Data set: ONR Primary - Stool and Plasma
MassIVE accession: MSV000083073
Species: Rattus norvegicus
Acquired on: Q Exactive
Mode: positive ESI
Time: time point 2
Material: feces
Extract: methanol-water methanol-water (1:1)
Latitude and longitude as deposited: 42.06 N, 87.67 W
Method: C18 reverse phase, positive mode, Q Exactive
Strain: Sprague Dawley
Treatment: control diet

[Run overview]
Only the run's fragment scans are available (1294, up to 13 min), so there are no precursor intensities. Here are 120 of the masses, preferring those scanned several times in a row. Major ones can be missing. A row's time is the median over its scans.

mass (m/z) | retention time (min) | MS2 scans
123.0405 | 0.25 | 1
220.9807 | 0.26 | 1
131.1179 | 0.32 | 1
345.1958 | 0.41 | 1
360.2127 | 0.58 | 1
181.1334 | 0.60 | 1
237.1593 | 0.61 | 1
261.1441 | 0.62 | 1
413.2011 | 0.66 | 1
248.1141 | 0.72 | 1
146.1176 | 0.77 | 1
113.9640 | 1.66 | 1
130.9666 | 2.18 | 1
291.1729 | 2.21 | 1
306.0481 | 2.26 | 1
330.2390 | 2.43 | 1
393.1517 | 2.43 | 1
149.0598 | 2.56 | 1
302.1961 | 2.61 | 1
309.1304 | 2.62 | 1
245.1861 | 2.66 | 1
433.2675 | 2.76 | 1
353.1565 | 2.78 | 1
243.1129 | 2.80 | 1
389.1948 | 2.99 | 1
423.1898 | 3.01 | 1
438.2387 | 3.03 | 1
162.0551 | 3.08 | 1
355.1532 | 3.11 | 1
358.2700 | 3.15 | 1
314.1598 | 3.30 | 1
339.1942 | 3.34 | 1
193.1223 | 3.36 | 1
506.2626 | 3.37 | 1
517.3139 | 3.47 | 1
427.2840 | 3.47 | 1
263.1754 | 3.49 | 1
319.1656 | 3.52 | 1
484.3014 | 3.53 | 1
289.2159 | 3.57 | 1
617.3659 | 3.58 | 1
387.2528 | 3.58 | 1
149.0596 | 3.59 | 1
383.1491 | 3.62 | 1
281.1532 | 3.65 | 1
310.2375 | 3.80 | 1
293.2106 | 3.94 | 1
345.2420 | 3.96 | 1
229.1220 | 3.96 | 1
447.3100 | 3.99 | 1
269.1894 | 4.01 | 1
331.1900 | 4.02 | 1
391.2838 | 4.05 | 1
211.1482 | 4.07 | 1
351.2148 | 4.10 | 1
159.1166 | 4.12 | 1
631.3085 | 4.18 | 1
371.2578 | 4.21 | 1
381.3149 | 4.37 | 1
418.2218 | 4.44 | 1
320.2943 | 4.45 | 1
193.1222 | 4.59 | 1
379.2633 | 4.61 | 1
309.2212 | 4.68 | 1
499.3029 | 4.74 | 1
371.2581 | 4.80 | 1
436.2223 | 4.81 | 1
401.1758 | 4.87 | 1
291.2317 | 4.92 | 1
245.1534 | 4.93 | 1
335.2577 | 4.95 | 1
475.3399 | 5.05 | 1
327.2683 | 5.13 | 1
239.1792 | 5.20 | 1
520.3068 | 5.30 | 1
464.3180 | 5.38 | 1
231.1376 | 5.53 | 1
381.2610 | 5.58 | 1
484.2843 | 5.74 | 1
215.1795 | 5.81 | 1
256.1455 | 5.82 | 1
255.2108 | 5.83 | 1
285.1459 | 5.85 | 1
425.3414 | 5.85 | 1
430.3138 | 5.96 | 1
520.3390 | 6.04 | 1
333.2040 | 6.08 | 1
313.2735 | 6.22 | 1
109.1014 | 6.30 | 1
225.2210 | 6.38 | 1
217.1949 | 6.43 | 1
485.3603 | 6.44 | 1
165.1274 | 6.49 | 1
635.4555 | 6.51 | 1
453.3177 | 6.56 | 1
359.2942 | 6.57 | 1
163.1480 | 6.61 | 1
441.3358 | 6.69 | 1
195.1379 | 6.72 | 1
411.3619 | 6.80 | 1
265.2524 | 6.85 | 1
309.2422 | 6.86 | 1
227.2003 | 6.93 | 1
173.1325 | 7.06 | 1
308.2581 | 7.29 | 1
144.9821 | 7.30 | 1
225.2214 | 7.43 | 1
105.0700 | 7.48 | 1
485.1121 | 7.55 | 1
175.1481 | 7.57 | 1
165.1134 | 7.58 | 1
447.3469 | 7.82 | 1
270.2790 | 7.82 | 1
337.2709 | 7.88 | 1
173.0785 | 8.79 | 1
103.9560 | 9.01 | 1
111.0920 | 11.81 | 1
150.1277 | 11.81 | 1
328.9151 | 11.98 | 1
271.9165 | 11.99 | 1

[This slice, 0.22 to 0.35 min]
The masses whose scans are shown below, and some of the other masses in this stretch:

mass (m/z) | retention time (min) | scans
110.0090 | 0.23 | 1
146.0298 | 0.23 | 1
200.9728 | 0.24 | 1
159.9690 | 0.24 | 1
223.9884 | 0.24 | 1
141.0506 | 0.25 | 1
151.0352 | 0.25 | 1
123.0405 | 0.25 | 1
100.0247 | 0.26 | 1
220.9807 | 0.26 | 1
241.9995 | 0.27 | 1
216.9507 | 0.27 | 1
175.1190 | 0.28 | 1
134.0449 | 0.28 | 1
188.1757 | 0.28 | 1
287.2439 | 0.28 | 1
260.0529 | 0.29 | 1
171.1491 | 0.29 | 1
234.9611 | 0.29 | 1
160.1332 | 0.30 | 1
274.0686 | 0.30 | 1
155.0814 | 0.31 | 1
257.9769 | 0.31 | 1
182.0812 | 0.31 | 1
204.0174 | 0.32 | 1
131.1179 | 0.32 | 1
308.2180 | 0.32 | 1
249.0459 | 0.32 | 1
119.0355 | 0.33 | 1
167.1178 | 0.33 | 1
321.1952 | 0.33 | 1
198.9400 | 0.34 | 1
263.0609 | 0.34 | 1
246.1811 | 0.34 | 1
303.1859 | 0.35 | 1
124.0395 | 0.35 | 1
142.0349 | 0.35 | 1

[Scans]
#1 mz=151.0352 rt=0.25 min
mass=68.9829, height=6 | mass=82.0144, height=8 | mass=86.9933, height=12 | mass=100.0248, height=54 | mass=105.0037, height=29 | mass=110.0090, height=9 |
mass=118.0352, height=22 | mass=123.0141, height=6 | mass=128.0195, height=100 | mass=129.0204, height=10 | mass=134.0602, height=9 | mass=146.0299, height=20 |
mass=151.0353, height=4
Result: Likely magnesium adduct ion: MgC5H7N2O2+. (p = 0.79)

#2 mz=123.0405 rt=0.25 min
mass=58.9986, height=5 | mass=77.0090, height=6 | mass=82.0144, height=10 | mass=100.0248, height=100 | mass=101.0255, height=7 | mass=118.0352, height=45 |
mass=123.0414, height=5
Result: Likely magnesium adduct ion: MgC4H7N2O+. (p = 0.89)

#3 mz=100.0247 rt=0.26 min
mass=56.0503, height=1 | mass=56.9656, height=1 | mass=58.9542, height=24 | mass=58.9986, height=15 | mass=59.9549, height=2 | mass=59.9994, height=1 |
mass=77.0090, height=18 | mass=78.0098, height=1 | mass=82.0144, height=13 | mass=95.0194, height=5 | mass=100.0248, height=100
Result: Likely magnesium adduct ion: MgC2H6NO2+. (p = 0.74)

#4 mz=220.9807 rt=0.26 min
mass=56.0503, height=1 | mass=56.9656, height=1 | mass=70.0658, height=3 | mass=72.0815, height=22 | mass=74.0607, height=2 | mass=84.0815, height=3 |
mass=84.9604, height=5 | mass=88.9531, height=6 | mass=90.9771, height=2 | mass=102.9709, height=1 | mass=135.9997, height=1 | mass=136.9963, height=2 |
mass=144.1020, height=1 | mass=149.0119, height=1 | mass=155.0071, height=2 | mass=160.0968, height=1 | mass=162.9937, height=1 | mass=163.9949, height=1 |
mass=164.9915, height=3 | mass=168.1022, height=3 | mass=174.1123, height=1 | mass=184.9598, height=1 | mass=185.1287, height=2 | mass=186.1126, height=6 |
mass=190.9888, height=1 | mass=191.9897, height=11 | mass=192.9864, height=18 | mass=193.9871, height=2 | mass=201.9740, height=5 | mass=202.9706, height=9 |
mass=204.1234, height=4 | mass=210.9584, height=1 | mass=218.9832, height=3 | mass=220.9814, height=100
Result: Neutral losses: H2O to 202.9706, CO to 192.9864.

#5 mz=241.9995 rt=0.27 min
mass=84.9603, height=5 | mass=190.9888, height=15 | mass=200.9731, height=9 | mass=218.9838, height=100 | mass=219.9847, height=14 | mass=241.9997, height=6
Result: Likely inorganic or metal-containing ion. (p = 0.80)

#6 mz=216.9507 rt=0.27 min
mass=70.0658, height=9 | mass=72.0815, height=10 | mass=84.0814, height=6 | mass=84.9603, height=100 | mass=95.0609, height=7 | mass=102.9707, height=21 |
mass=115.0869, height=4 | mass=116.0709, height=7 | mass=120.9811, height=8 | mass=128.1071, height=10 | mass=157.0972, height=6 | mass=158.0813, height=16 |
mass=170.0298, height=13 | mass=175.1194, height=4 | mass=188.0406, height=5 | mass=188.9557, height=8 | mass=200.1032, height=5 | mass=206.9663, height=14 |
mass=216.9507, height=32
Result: Likely inorganic or metal-containing ion. A better scan would help confirm this. (p = 0.78)

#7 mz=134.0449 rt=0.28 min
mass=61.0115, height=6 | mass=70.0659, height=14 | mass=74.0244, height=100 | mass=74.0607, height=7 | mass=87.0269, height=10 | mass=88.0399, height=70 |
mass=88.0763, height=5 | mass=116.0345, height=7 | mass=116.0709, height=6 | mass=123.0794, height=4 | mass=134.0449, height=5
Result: [M+H]+ of C4H7NO4, probably Aspartic acid, NC(CC(=O)O)C(=O)O. (p = 0.84). Likely class: Carboxylic acids and derivatives.
Ranked candidates for C4H7NO4 [M+H]+: Aspartic acid, NC(CC(=O)O)C(=O)O: 0.84; not listed: 0.16
Fragment ions: m/z 74.0244 C2H4NO2+ (loss of C2H4O2); m/z 88.0399 C3H6NO2+ (loss of CH2O2); m/z 116.0345 C4H6NO3+ (loss of H2O); m/z 134.0449 C4H8NO4+ precursor

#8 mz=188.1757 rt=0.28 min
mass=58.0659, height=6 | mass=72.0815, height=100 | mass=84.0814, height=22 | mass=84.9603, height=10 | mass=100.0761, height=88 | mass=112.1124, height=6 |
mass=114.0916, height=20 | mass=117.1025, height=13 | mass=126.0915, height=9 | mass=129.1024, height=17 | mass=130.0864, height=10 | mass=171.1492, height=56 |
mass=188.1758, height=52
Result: C9H21N3O, seen as [M+H]+. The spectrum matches N1-Acetylspermidine, CC(=O)NCCCNCCCCN (MSI level 2). Belongs to Organic acids and derivatives > Carboximidic acids and derivatives.
Fragment ions: m/z 58.0659 C3H8N+; m/z 72.0815 C4H10N+; m/z 84.0814 C5H10N+; m/z 100.0761 C5H10NO+ (loss of C4H12N2); m/z 112.1124 C7H14N+ (loss of C2H8N2O); m/z 114.0916 C6H12NO+ (loss of C3H10N2); m/z 117.1025 C5H13N2O+ (loss of C4H9N); m/z 129.1024 C6H13N2O+ (loss of C3H9N); m/z 171.1492 C9H19N2O+ (loss of NH3); m/z 188.1758 C9H22N3O+ precursor

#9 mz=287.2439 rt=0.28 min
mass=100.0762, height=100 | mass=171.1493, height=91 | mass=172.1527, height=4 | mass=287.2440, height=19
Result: [M+H]+ of C14H30N4O2, probably N1,N12-Diacetylspermine, CC(=O)NCCCNCCCCNCCCNC(C)=O. (p = 0.73).
Ranked candidates for C14H30N4O2 [M+H]+: N1,N12-Diacetylspermine, CC(=O)NCCCNCCCCNCCCNC(C)=O: 0.73; not listed: 0.27
Fragment ions: m/z 100.0762 C5H10NO+; m/z 171.1493 C9H19N2O+; m/z 287.2440 C14H31N4O2+ precursor

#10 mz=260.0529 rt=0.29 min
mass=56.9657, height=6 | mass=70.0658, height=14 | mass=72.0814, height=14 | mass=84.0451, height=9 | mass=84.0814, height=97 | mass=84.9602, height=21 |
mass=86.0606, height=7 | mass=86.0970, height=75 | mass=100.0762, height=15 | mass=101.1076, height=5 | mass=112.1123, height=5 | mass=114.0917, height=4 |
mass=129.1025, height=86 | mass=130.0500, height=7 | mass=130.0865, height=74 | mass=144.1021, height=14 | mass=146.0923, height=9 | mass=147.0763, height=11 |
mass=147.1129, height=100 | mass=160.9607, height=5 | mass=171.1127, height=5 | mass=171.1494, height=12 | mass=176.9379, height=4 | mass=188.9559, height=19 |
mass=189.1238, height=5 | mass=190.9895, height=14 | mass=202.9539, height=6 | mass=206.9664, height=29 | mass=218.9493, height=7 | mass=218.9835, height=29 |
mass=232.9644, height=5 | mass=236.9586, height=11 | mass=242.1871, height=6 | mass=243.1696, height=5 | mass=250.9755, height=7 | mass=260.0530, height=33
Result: Best ion formula, uncertain: C8H15KNO6+. Another ion of the same compound would help confirm this.

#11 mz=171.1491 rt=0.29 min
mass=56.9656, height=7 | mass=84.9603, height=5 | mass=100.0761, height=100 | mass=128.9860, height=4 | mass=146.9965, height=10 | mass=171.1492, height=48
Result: Appears at about the same time as scan 8, and the two masses fit one molecule, C9H21N3O, as [M+H]+ there and [M+H-NH3]+ here. That would make the ion C9H19N2O+.
Ranked candidates for C9H18N2O [M+H]+: N-(3-pyrrolidin-1-ylpropyl)acetamide, CC(=O)NCCCN1CCCC1 (in silico): 0.11; not listed: 0.89
Fragment ions: m/z 100.0761 C5H10NO+ (loss of C4H9N); m/z 171.1492 C9H19N2O+ precursor

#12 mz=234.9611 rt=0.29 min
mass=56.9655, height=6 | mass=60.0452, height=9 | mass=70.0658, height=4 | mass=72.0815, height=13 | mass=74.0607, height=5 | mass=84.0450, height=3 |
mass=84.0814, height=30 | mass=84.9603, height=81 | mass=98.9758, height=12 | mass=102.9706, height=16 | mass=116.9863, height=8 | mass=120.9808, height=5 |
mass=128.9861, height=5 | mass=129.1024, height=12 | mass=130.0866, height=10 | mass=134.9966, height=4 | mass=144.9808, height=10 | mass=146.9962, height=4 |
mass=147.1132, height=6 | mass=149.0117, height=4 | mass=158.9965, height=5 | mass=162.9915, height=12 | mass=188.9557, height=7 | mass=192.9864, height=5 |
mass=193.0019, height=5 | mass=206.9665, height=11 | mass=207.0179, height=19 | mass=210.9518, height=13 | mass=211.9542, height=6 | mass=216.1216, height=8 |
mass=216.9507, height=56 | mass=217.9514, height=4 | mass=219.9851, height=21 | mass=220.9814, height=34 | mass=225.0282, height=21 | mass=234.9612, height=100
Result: Likely calcium adduct ion: CaC8H5NO3S+. (p = 0.66)

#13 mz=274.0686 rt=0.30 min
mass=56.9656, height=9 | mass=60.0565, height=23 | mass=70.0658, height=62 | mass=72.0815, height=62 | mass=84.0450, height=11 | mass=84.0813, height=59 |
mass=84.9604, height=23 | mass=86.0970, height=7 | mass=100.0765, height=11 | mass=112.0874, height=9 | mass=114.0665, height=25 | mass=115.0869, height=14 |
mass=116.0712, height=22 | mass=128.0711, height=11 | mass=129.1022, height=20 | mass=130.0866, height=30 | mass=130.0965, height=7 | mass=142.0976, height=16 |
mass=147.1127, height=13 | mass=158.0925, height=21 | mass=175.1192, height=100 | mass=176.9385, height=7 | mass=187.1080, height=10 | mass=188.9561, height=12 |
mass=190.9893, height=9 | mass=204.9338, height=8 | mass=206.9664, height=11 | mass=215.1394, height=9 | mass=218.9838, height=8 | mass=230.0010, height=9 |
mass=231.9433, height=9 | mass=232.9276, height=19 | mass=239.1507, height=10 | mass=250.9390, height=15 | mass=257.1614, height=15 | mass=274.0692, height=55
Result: Best ion formula, uncertain: C9H17KNO6+. Another ion of the same compound would help confirm this.

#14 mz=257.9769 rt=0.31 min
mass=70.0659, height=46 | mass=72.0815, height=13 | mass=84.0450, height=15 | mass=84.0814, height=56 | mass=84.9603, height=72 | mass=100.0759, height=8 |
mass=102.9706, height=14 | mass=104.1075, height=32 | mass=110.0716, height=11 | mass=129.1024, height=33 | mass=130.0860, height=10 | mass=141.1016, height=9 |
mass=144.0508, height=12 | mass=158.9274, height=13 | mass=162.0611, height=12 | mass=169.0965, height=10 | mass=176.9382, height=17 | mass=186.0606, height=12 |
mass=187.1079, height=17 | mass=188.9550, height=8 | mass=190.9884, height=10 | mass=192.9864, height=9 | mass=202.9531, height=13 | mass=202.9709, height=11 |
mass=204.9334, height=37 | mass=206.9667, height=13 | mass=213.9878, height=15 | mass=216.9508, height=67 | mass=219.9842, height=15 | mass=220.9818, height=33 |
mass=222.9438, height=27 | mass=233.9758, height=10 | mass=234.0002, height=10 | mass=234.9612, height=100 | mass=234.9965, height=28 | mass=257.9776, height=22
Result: Likely inorganic or metal-containing ion. A better scan would help confirm this. (p = 0.78)

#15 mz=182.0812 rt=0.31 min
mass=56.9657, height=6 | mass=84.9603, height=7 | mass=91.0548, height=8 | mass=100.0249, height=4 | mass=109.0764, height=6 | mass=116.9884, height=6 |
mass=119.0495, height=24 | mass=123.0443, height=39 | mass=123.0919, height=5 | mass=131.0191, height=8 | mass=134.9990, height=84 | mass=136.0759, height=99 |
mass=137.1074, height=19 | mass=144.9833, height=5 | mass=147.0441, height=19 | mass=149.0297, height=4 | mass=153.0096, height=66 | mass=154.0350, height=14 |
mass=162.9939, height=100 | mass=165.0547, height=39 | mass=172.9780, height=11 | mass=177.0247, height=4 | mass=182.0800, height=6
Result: [M+H]+ of C9H11NO3, probably Tyrosine, NC(Cc1ccc(O)cc1)C(=O)O. Some main peaks are unassigned, so the spectrum may be mixed.

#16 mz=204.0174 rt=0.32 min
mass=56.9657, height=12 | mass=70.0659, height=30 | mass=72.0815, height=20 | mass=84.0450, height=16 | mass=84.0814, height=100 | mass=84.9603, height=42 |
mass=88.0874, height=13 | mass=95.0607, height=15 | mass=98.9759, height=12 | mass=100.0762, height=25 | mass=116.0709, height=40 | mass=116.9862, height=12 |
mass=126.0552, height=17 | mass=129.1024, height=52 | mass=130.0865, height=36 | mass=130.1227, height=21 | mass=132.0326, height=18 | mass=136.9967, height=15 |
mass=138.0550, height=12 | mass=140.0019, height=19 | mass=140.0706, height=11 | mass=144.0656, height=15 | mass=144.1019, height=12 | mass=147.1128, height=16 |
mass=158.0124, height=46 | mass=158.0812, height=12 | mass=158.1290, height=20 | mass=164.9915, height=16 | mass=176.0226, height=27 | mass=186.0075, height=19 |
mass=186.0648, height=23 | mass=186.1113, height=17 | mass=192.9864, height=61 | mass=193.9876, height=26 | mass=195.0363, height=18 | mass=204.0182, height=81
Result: Neutral losses: H2O to 186.0075, CO to 176.0226, CH2O2 to 158.0124, CH2O2 + H2O to 140.0019. By mass alone: 95.0607 C5H7N2+, 84.0450 C4H6NO+. Possible markers: 84.0450 (glutamate or glutamine fragment).

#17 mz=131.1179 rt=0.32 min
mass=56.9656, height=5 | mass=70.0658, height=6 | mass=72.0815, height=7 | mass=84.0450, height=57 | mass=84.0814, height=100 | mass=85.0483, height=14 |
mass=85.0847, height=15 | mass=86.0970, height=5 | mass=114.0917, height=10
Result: Ion C6H15N2O+, likely [M+H]+ of C6H14N2O; structure open. (p = 0.95).
Ranked candidates for C6H14N2O [M+H]+: N-acetylputrescine, CC(=O)NCCCCN: 0.38; NCCCCNCC=O (in silico): 0.06; not listed: 0.56
Fragment ions: m/z 70.0658 C4H8N+ (loss of C2H7NO); m/z 72.0815 C4H10N+ (loss of C2H5NO); m/z 84.0814 C5H10N+ (loss of CH5NO); m/z 86.0970 C5H12N+ (loss of CH3NO); m/z 114.0917 C6H12NO+ (loss of NH3)

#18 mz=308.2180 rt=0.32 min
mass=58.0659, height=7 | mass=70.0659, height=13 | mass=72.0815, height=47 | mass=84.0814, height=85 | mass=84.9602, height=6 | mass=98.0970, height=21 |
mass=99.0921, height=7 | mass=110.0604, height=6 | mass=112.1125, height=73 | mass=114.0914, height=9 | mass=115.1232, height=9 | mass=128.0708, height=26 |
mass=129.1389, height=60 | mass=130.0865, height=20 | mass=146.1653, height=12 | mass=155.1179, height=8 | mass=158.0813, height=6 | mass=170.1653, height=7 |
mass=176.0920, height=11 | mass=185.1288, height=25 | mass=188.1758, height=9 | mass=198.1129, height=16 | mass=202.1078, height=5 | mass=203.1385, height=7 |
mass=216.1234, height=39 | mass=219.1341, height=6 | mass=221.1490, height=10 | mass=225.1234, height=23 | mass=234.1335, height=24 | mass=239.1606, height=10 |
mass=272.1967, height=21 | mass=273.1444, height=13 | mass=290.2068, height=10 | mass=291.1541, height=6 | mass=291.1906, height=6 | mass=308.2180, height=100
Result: Ion C13H30N3O5+, likely [M+H]+ of C13H29N3O5; structure open. (p = 0.93). Likely class: Organooxygen compounds.
Fragment ions: m/z 58.0659 C3H8N+; m/z 70.0659 C4H8N+; m/z 72.0815 C4H10N+; m/z 84.0814 C5H10N+; m/z 98.0970 C6H12N+; m/z 99.0921 C5H11N2+; m/z 110.0604 C6H8NO+; m/z 112.1125 C7H14N+; m/z 114.0914 C6H12NO+; m/z 115.1232 C6H15N2+; m/z 128.0708 C6H10NO2+; m/z 129.1389 C7H17N2+; m/z 130.0865 C6H12NO2+; m/z 146.1653 C7H20N3+; m/z 155.1179 C8H15N2O+; m/z 158.0813 C7H12NO3+; m/z 170.1653 C9H20N3+; m/z 176.0920 C7H14NO4+; m/z 188.1758 C9H22N3O+; m/z 198.1129 C10H16NO3+; m/z 216.1234 C10H18NO4+; m/z 219.1341 C9H19N2O4+ (loss of C4H11NO); m/z 234.1335 C10H20NO5+ (loss of C3H10N2); m/z 239.1606 C9H23N2O5+ (loss of C4H7N); m/z 272.1967 C13H26N3O3+ (loss of 2 H2O); m/z 308.2180 C13H30N3O5+ precursor

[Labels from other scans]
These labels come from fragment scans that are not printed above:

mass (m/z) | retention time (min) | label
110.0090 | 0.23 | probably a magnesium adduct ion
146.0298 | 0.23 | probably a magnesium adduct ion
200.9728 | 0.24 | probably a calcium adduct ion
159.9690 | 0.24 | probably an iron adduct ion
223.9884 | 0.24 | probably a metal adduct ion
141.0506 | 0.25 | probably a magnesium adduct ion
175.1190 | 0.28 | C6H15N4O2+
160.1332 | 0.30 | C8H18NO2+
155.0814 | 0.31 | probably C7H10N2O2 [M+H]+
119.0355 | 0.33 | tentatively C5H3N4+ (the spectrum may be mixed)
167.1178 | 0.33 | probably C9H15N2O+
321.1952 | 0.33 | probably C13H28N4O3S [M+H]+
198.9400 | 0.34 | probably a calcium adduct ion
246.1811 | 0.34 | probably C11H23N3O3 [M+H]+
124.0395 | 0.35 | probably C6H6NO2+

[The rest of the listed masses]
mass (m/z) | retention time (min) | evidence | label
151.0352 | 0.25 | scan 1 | probably a magnesium adduct ion
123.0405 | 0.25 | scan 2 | probably a magnesium adduct ion
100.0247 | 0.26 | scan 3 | probably a magnesium adduct ion
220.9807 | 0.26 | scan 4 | unknown
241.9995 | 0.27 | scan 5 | probably an inorganic or metal-containing ion
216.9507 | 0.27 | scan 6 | probably an inorganic or metal-containing ion
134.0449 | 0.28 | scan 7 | likely Aspartic acid, C4H7NO4 [M+H]+
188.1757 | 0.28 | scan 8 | putatively N1-Acetylspermidine, C9H21N3O [M+H]+
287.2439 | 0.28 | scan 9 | likely N1,N12-Diacetylspermine, C14H30N4O2 [M+H]+
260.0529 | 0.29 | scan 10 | tentatively C8H15KNO6+
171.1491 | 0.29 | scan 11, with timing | probably [M+H-NH3]+ of the molecule that gives 188.1757 (putatively N1-Acetylspermidine)
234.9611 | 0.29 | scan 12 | probably a calcium adduct ion
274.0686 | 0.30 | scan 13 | tentatively C9H17KNO6+
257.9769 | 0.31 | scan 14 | probably an inorganic or metal-containing ion
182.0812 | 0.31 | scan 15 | likely Tyrosine, C9H11NO3 [M+H]+ (the spectrum may be mixed)
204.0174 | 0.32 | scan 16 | unknown
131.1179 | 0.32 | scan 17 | probably C6H14N2O [M+H]+
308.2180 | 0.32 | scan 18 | probably C13H29N3O5 [M+H]+
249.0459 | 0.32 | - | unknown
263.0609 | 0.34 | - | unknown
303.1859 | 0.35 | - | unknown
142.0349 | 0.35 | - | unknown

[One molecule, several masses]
- At 0.28 min, 2 masses probably come from one molecule, putatively N1-Acetylspermidine (C9H21N3O): 188.1757 [M+H]+ and 171.1491 [M+H-NH3]+.